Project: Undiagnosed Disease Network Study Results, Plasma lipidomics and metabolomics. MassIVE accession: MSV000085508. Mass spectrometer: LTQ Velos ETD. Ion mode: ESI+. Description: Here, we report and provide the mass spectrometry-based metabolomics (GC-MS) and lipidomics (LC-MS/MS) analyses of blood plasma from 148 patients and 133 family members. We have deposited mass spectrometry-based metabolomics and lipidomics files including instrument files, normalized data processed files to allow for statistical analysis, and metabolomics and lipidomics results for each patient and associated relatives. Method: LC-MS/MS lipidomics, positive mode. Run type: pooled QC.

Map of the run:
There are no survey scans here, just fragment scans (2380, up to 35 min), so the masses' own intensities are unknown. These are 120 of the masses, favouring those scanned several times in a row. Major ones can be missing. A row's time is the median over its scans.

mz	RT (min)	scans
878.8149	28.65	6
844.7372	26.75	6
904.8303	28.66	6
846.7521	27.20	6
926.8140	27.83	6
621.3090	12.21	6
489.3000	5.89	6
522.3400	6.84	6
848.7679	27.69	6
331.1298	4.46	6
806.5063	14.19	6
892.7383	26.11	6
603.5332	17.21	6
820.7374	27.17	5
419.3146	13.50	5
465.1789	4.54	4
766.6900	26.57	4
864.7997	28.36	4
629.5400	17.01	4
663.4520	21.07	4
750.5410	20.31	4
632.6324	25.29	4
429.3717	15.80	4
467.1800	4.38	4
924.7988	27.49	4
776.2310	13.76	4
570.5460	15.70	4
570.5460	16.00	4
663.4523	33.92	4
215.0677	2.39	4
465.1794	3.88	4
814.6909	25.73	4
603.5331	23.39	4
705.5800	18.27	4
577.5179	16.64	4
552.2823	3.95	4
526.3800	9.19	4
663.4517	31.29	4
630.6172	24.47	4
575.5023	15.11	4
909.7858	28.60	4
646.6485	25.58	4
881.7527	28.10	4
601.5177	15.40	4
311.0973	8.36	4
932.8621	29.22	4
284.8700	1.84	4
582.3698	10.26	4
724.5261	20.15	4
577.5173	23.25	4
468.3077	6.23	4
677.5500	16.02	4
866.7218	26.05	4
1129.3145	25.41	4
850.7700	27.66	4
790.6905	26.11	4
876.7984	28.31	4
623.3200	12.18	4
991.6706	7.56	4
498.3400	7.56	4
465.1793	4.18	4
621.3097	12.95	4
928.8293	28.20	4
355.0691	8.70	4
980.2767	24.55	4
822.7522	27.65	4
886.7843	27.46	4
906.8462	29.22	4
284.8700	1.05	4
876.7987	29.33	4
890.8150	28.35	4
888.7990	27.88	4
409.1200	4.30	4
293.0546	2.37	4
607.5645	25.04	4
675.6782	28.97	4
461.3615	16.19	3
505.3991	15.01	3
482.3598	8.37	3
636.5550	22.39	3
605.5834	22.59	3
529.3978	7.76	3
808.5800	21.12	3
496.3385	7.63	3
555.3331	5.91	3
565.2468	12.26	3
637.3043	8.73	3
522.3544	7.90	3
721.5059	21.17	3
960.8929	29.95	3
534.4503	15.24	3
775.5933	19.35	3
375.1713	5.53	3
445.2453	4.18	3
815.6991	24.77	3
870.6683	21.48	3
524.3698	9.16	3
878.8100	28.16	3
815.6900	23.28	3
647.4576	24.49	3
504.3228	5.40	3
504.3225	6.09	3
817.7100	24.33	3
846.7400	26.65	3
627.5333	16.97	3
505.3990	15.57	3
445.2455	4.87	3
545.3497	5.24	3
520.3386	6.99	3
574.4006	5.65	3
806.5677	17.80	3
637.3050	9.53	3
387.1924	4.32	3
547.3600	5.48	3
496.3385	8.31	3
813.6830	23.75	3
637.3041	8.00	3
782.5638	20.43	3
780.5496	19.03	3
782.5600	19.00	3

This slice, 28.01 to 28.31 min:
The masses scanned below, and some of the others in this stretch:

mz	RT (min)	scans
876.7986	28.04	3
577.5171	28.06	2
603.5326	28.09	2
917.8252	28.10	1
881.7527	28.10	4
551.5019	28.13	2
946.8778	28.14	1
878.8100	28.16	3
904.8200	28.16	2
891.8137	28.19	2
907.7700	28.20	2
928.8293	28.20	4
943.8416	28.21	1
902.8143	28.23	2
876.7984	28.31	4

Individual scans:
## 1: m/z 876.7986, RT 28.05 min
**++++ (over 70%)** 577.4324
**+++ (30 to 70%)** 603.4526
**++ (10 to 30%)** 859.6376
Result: Ion formula probably C55H106NO6+. Much of the strong signal is not assigned to this ion.

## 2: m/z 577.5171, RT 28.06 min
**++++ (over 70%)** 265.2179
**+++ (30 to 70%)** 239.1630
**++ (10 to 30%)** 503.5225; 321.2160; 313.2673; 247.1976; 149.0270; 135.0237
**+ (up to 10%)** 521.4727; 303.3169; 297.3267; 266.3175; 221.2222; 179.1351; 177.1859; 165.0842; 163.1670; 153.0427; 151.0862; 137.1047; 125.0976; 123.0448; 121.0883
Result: Ion formula probably C37H69O4+. This scan alone may not settle the call.

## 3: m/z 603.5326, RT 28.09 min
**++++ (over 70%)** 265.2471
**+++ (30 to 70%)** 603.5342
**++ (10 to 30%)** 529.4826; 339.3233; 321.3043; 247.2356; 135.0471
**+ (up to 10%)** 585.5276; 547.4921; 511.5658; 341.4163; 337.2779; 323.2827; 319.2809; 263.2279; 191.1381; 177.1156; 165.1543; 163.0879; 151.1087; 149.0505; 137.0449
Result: Composition C39H71O4+; not identified further. This scan alone may not settle the call. Much of the strong signal is not assigned to this ion.

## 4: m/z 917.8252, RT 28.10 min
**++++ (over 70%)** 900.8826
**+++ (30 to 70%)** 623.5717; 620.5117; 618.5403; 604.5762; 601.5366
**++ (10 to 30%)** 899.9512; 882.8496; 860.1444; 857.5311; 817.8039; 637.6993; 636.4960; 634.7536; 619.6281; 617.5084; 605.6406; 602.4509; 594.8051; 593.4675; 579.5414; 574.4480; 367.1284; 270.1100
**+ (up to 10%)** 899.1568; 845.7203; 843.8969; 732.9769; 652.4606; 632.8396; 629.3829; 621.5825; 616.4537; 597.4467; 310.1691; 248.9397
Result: Ion formula probably C57H109N2O6+. This scan alone may not settle the call.

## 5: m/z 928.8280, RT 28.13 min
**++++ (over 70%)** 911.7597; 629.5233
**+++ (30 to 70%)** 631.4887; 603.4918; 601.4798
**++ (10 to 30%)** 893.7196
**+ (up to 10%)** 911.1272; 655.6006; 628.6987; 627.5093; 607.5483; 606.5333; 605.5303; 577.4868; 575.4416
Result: Ion formula probably C59H110NO6+. This scan alone may not settle the call. Much of the strong signal is not assigned to this ion.

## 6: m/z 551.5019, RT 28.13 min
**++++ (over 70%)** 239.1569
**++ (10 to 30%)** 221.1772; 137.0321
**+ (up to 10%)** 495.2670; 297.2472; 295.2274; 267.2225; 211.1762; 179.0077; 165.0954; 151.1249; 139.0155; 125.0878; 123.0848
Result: Composition C35H67O4+; not identified further. This scan alone may not settle the call.

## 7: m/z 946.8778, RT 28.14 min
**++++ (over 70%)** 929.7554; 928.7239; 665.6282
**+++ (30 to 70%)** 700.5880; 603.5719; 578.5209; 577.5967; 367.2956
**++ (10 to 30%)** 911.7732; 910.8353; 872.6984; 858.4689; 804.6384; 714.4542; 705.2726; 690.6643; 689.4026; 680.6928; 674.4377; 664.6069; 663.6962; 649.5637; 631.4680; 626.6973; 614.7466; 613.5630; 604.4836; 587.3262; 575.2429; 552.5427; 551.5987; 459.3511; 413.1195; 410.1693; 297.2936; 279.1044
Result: Ion formula probably C60H116NO6+.

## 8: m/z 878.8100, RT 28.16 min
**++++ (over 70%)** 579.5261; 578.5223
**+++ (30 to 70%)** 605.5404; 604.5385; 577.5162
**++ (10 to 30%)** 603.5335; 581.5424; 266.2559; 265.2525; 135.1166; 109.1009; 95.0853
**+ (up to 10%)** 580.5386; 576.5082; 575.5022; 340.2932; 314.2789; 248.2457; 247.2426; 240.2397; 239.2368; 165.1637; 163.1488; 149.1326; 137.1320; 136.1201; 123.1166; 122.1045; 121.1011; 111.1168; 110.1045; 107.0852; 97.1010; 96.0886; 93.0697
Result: By mass alone: 135.1166 C10H15+, 123.1166 C9H15+, 121.1011 C9H13+, 109.1009 C8H13+, 97.1010 C7H13+, 95.0853 C7H11+.

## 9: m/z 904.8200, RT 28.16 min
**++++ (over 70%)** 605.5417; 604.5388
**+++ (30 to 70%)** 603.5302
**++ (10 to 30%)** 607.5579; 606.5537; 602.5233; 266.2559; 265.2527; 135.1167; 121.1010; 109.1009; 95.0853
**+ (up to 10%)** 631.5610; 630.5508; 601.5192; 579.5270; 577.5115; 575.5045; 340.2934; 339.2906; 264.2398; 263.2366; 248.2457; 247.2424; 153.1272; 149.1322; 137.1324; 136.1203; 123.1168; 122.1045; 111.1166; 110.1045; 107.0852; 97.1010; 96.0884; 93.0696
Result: Ion formula probably C57H108NO6+. The selected precursor is its M+2 isotope peak.

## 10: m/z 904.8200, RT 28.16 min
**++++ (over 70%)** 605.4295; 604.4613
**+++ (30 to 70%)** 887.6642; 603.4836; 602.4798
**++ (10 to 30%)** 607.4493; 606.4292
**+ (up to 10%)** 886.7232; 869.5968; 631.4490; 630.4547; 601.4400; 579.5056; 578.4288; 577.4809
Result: Ion formula probably C57H108NO6+. The selected precursor is its M+2 isotope peak.

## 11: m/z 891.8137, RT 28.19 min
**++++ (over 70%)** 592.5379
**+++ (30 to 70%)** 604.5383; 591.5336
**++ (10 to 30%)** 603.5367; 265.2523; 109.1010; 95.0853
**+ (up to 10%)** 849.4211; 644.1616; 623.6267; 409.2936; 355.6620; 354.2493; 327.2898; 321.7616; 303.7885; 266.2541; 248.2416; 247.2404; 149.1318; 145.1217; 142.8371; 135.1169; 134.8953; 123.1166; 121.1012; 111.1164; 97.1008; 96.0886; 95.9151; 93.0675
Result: By mass alone: 135.1169 C10H15+, 123.1166 C9H15+, 121.1012 C9H13+, 109.1010 C8H13+, 97.1008 C7H13+, 95.0853 C7H11+.

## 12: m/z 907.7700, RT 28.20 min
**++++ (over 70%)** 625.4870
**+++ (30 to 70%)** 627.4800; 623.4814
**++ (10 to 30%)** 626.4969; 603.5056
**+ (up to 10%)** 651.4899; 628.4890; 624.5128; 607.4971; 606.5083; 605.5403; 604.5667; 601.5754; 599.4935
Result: Composition C57H104NaO6+; not identified further. This scan alone may not settle the call. Much of the strong signal is not assigned to this ion.

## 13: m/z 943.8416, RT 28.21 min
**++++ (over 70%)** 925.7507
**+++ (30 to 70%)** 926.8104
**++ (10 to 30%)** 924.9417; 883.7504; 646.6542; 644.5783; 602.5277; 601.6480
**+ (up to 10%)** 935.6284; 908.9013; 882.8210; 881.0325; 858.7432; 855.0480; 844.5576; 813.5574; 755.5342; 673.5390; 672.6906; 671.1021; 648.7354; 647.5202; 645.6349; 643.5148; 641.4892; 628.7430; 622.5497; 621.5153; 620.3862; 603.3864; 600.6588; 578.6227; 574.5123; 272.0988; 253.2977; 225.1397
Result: Ion formula probably C59H111N2O6+. Another ion of the same compound would help confirm this.

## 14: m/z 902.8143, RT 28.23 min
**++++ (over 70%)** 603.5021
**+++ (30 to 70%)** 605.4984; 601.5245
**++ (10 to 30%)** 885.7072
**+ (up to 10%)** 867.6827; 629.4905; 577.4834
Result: Ion formula probably C57H108NO6+.

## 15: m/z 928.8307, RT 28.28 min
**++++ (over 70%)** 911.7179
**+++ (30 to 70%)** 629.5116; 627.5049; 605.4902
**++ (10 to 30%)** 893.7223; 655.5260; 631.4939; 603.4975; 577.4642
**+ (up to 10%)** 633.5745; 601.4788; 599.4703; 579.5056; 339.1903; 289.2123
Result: Composition C59H110NO6+; not identified further. Much of the strong signal is not assigned to this ion.

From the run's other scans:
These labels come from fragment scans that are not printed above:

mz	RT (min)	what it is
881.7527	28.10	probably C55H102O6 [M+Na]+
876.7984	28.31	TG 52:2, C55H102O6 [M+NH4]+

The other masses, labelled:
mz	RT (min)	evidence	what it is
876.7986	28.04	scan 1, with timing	probably [M+NH4]+ of the molecule that gives 881.7527 (C55H102O6)
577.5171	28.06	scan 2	tentatively C37H69O4+
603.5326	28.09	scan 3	probably C39H71O4+ (the spectrum may be mixed)
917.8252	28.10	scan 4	tentatively C57H109N2O6+
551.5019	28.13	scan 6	probably C35H67O4+
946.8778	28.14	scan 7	tentatively C60H116NO6+
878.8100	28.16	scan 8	no label
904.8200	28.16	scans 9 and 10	perhaps an isotope peak of C57H108NO6+
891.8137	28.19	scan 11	no label
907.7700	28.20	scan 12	probably C57H104NaO6+ (the spectrum may be mixed)
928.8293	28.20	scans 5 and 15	tentatively C59H110NO6+ (the spectrum may be mixed)
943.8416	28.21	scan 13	tentatively C59H111N2O6+
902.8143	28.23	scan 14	tentatively C57H108NO6+

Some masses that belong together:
- At 28.10 min, 2 masses probably come from one molecule, C55H102O6: 881.7527 [M+Na]+ and 876.7986 [M+NH4]+.